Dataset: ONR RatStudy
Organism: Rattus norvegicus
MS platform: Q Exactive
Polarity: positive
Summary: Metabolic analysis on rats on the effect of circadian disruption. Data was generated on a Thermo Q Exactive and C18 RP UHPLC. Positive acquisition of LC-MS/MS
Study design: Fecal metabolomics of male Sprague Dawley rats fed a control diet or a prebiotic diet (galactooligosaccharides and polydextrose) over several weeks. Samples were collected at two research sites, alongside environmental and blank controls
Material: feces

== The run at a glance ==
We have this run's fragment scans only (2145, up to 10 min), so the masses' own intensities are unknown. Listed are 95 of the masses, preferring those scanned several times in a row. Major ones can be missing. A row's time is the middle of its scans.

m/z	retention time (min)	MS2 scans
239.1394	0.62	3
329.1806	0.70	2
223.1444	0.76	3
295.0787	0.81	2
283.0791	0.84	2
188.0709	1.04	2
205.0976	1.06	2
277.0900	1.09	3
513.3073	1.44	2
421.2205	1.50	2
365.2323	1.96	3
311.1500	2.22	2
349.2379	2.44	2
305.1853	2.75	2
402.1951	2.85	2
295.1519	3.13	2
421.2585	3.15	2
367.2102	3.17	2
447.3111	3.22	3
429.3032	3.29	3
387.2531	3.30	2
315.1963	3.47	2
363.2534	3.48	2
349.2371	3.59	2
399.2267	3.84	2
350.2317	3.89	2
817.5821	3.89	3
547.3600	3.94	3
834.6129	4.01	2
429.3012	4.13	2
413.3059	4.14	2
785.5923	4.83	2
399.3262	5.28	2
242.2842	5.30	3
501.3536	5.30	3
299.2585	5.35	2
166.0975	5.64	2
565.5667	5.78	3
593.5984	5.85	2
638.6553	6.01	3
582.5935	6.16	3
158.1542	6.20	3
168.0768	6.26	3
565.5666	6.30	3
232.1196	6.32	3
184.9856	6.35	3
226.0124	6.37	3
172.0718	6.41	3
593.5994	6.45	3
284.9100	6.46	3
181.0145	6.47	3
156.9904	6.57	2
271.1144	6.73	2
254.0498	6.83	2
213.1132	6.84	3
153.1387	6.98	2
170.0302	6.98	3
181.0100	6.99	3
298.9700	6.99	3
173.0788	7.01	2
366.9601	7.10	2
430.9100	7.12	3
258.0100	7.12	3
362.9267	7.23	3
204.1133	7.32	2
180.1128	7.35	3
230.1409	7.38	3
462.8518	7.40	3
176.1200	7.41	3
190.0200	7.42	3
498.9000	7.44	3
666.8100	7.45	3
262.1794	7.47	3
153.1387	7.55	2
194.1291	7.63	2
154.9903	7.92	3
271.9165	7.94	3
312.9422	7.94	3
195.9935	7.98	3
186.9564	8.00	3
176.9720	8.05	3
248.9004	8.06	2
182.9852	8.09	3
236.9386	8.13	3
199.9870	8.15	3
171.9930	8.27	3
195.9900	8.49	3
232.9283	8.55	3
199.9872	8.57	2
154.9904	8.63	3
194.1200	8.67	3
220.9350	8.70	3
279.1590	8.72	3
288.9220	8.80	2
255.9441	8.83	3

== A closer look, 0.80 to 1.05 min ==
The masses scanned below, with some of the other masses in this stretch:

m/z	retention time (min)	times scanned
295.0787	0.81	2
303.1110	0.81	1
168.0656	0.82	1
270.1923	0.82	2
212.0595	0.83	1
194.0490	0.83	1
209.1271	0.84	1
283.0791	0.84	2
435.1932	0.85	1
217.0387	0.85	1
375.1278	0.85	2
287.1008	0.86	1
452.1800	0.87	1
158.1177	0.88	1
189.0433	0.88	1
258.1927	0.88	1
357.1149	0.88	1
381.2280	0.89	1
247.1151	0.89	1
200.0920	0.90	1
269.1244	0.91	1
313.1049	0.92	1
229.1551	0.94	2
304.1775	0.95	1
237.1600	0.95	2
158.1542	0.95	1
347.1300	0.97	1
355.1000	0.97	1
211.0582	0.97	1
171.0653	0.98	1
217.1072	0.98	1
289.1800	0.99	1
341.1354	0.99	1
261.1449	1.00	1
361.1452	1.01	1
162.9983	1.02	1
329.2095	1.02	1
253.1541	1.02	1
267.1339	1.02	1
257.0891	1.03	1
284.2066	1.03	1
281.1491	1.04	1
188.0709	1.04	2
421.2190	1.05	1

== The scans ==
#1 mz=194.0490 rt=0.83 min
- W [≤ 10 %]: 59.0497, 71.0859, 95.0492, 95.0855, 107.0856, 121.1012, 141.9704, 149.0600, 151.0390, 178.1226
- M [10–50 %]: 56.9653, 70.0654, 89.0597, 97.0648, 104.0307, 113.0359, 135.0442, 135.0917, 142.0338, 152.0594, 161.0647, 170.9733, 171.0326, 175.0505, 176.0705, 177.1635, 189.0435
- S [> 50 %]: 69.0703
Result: Low-mass fragments fit 89.0597 C4H9O2+, 71.0859 C5H11+, 70.0654 C4H8N+, 69.0703 C5H9+, 59.0497 C3H7O+.

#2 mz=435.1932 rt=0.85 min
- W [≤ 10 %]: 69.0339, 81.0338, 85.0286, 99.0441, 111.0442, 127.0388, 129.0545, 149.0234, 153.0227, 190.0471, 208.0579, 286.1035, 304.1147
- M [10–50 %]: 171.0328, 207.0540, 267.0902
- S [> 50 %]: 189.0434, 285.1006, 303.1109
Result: Low-mass fragments fit 81.0338 C5H5O+, 69.0339 C4H5O+.

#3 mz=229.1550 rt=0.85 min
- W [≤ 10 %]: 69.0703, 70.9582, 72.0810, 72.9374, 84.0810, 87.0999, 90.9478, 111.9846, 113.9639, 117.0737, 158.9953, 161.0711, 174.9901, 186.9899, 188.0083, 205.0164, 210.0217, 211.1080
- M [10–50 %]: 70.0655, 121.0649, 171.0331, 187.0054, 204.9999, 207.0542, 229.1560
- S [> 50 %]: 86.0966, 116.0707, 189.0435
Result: Likely formula C11H20N2O3 ([M+H]+, ion C11H21N2O3+). Likely class: Carboxylic acids and derivatives.
Assigned peaks: 69.0703 = C5H9+; 70.0655 = C4H8N+; 72.0810 = C4H10N+; 84.0810 = C5H10N+; 86.0966 = C5H12N+; 116.0707 = C5H10NO2+; 121.0649 = C8H9O+; 229.1560 = C11H21N2O3+ (precursor)
Structure candidates for C11H20N2O3 [M+H]+, most likely first: Leucylproline, CC(C)CC(N)C(=O)N1CCCC1C(=O)O (0.20); H-Ile-Pro-OH, CCC(C)C(N)C(=O)N1CCCC1C(=O)O (0.15); none of these (0.65)

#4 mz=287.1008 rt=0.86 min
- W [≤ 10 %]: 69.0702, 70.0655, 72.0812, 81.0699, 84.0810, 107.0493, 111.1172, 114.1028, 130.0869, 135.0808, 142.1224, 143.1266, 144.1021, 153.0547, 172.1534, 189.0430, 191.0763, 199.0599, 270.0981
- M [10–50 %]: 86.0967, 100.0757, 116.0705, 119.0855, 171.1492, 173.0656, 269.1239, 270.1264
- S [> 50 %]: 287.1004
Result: Best ion formula, uncertain: C13H16N2NaO4+. This spectrum alone may not be enough to confirm it.
Assigned peaks: 69.0702 = C5H9+; 70.0655 = C4H8N+; 72.0812 = C4H10N+; 81.0699 = C6H9+; 84.0810 = C5H10N+; 86.0967 = C5H12N+; 100.0757 = C5H10NO+; 107.0493 = C7H7O+; 116.0705 = C5H10NO2+; 119.0855 = C9H11+; 130.0869 = C6H12NO2+; 135.0808 = C9H11O+; 144.1021 = C7H14NO2+; 153.0547 = C8H9O3+; 270.0981 = C13H15N2NaO3+•; 287.1004 = C13H16N2NaO4+ (precursor)

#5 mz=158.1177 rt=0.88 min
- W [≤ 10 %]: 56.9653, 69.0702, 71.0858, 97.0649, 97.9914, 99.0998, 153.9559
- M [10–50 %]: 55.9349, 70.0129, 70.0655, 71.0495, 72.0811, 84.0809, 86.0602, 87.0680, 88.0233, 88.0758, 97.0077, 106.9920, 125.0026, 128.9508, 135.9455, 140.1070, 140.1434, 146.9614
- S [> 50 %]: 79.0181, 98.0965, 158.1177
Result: Likely formula C8H15NO2 ([M+H]+, ion C8H16NO2+).
Assigned peaks: 69.0702 = C5H9+ (C3H7NO2 lost); 70.0655 = C4H8N+ (C4H8O2 lost); 71.0495 = C4H7O+ (C4H9NO lost); 71.0858 = C5H11+ (C3H5NO2 lost); 72.0811 = C4H10N+ (C4H6O2 lost); 79.0181 = C5H3O+; 84.0809 = C5H10N+ (C3H6O2 lost); 86.0602 = C4H8NO+ (C4H8O lost); 88.0758 = C4H10NO+ (C4H6O lost); 97.0649 = C6H9O+ (C2H7NO lost); 98.0965 = C6H12N+ (C2H4O2 lost); 140.1070 = C8H14NO+ (H2O lost); 158.1177 = C8H16NO2+ (precursor)

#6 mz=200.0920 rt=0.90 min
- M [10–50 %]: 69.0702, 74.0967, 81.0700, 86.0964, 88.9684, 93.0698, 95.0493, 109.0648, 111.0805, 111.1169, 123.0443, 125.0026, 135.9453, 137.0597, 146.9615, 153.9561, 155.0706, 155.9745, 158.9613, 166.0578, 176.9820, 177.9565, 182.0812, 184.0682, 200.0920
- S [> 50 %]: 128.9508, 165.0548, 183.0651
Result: Composition C9H14NO4+; not identified further.
Assigned peaks: 69.0702 = C5H9+; 81.0700 = C6H9+; 93.0698 = C7H9+; 95.0493 = C6H7O+; 109.0648 = C7H9O+ (C2H5NO3 lost); 111.0805 = C7H11O+ (C2H3NO3 lost); 123.0443 = C7H7O2+ (C2H7NO2 lost); 137.0597 = C8H9O2+ (CH5NO2 lost); 155.0706 = C8H11O3+ (CH3NO lost); 165.0548 = C9H9O3+ (H2O + NH3 lost); 182.0812 = C9H12NO3+ (H2O lost); 183.0651 = C9H11O4+ (NH3 lost); 200.0920 = C9H14NO4+ (precursor)

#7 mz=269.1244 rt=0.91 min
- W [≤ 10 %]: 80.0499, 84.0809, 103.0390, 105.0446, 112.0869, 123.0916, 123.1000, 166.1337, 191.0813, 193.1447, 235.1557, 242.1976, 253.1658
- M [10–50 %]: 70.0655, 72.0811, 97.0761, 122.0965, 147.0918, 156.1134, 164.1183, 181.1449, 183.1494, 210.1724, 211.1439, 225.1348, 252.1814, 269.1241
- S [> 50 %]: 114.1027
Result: Candidate ion formulas, none certain: C11H17N4O4+, score 0.65. If right, neutral C11H16N4O4, [M+H]+. Under C11H17N4O4+: assigned product ions: 225.1348 C10H17N4O2+, 181.1449 C9H17N4+, 166.1337 C9H16N3+, 164.1183 C9H14N3+, 156.1134 C7H14N3O+, 147.0918 C9H11N2+, 123.0916 C7H11N2+, 122.0965 C8H12N+, 114.1027 C5H12N3+, 112.0869 C5H10N3+, 105.0446 C6H5N2+, 97.0761 C5H9N2+, 84.0809 C5H10N+, 80.0499 C5H6N+, 72.0811 C4H10N+, 70.0655 C4H8N+. Losses from the precursor: CO2 to 225.1348.

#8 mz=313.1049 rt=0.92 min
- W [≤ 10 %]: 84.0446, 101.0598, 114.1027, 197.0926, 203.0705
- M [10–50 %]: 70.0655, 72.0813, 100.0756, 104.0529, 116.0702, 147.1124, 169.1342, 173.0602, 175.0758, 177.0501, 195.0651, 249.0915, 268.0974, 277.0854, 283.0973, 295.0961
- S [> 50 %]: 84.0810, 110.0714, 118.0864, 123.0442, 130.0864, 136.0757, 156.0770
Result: Low-mass fragments fit 169.1342 C9H17N2O+, 147.1124 C6H15N2O2+, 118.0864 C5H12NO2+, 116.0702 C5H10NO2+, 84.0810 C5H10N+, 84.0446 C4H6NO+, 72.0813 C4H10N+, 70.0655 C4H8N+.

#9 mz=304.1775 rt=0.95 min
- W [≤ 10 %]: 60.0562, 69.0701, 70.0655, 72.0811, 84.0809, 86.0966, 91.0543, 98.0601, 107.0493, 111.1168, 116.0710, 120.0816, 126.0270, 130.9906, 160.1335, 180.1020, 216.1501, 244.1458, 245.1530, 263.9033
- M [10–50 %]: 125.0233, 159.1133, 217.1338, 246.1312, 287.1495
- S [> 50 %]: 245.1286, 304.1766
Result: [M+H]+ of C15H21N5O2; probably N=C(N)NCCCC1NC(=O)C(Cc2ccccc2)NC1=O or a near isomer. Likely class: Carboxylic acids and derivatives.
Assigned peaks: 70.0655 = C4H8N+; 84.0809 = C5H10N+; 98.0601 = C5H8NO+; 111.1168 = C8H15+; 159.1133 = C7H15N2O2+; 217.1338 = C13H17N2O+ (C2H5N3O lost); 245.1286 = C14H17N2O2+ (CH5N3 lost); 287.1495 = C15H19N4O2+ (NH3 lost); 304.1766 = C15H22N5O2+ (precursor)

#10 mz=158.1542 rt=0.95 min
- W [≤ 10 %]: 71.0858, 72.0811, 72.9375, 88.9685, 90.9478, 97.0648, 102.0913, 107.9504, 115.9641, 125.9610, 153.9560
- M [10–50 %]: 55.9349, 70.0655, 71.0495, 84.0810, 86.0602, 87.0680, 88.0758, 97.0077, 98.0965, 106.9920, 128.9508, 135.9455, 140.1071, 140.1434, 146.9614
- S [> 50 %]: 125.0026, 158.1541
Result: Likely formula C9H19NO ([M+H]+, ion C9H20NO+).

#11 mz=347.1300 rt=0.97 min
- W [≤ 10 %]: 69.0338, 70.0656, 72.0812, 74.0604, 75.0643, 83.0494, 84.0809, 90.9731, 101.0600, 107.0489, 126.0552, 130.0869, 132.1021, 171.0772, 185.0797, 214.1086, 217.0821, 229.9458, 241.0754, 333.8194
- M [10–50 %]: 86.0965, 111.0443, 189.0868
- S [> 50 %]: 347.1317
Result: Low-mass fragments fit 130.0869 C6H12NO2+, 86.0965 C5H12N+, 84.0809 C5H10N+, 74.0604 C3H8NO+, 72.0812 C4H10N+, 70.0656 C4H8N+, 69.0338 C4H5O+.

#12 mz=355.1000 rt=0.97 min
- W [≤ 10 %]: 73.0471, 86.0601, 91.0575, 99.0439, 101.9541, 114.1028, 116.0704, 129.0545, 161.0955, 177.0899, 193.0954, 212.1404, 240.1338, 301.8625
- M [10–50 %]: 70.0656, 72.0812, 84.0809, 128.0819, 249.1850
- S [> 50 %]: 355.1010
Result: Low-mass fragments fit 116.0704 C5H10NO2+, 86.0601 C4H8NO+, 84.0809 C5H10N+, 72.0812 C4H10N+, 70.0656 C4H8N+.

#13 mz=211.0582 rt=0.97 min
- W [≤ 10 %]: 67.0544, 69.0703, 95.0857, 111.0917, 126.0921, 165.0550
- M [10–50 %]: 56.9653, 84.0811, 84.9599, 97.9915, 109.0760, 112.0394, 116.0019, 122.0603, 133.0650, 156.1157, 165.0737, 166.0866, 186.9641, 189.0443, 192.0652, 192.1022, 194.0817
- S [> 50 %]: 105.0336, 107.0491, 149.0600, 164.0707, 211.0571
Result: Low-mass fragments fit 69.0703 C5H9+, 67.0544 C5H7+.

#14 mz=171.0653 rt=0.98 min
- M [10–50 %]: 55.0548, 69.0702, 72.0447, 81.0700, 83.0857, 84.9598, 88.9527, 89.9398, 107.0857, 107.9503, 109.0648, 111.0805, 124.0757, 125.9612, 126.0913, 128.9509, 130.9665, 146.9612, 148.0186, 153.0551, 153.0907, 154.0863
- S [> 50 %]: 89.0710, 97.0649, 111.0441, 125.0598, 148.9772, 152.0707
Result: Likely formula C8H10O4 ([M+H]+, ion C8H11O4+). Much of the strong signal is not assigned to this ion.

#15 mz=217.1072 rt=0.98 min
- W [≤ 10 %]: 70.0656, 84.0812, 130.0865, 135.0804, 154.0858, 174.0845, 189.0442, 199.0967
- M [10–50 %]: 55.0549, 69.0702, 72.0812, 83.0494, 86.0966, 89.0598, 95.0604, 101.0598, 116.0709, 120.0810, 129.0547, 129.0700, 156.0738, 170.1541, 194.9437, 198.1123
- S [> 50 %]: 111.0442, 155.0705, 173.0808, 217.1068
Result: Losses from the precursor: C6H10O5 to 55.0549. Low-mass fragments fit 120.0810 C8H10N+, 95.0604 C5H7N2+, 89.0598 C4H9O2+, 86.0966 C5H12N+, 84.0812 C5H10N+, 83.0494 C5H7O+, 72.0812 C4H10N+, 70.0656 C4H8N+, 69.0702 C5H9+, 55.0549 C4H7+.

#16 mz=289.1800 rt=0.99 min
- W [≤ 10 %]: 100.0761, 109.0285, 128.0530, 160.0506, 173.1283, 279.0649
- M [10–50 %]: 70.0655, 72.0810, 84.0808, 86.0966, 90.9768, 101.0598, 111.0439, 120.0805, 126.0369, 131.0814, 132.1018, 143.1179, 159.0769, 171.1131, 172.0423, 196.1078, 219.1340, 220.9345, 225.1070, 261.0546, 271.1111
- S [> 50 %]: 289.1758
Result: Low-mass fragments fit 100.0761 C5H10NO+, 86.0966 C5H12N+, 84.0808 C5H10N+, 72.0810 C4H10N+, 70.0655 C4H8N+.

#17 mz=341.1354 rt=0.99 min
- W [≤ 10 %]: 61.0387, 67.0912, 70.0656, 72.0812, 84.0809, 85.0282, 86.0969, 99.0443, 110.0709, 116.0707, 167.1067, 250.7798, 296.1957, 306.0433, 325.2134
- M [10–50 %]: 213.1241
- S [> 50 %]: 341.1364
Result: Candidate ion formulas, none certain: C16H17N6O3+, score 0.22. Low-mass fragments fit 116.0707 C5H10NO2+, 110.0709 C5H8N3+, 86.0969 C5H12N+, 85.0282 C4H5O2+, 84.0809 C5H10N+, 72.0812 C4H10N+, 70.0656 C4H8N+.

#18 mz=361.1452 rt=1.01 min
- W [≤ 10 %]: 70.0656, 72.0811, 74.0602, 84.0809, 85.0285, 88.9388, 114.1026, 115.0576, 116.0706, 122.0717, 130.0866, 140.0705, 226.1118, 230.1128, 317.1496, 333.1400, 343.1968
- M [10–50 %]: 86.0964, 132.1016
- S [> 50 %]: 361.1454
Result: Low-mass fragments fit 130.0866 C6H12NO2+, 116.0706 C5H10NO2+, 86.0964 C5H12N+, 85.0285 C4H5O2+, 84.0809 C5H10N+, 74.0602 C3H8NO+, 72.0811 C4H10N+, 70.0656 C4H8N+.

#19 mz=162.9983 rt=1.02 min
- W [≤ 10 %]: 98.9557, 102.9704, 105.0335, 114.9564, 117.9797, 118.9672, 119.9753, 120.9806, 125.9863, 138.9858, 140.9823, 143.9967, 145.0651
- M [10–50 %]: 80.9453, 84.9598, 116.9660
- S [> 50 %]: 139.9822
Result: Likely inorganic or metal-containing ion. A better scan would help confirm this.

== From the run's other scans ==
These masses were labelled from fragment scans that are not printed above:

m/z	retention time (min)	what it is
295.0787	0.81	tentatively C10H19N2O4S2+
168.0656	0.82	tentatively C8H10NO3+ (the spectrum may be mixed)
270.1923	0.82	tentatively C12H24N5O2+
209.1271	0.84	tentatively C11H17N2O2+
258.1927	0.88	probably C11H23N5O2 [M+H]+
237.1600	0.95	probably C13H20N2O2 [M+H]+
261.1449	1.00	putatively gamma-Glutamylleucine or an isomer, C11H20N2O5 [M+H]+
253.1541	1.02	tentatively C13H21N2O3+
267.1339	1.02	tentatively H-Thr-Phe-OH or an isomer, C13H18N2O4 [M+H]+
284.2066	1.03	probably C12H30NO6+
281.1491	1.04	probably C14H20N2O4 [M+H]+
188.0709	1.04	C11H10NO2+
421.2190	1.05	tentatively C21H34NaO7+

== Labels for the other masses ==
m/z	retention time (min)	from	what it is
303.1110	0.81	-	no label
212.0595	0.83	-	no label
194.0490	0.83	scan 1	no label
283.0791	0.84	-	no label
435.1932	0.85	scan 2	no label
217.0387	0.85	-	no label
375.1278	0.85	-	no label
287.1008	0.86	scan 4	tentatively C13H16N2NaO4+
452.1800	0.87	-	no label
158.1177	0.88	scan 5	probably C8H15NO2 [M+H]+
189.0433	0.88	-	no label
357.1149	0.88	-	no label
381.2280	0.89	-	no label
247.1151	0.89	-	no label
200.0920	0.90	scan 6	C9H14NO4+
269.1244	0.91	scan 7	no label
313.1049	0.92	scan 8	no label
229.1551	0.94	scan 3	probably C11H20N2O3 [M+H]+
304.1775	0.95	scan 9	likely N=C(N)NCCCC1NC(=O)C(Cc2ccccc2)NC1=O or an isomer, C15H21N5O2 [M+H]+
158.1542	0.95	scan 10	probably C9H19NO [M+H]+
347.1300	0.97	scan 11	no label
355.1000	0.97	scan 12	no label
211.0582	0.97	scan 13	no label
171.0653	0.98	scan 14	probably C8H10O4 [M+H]+ (the spectrum may be mixed)
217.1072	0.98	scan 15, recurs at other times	no label (perhaps background, or a peak's tail)
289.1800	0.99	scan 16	no label
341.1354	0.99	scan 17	no label
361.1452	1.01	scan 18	no label
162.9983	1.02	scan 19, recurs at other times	probably an inorganic or metal-containing ion (perhaps background, or a peak's tail)
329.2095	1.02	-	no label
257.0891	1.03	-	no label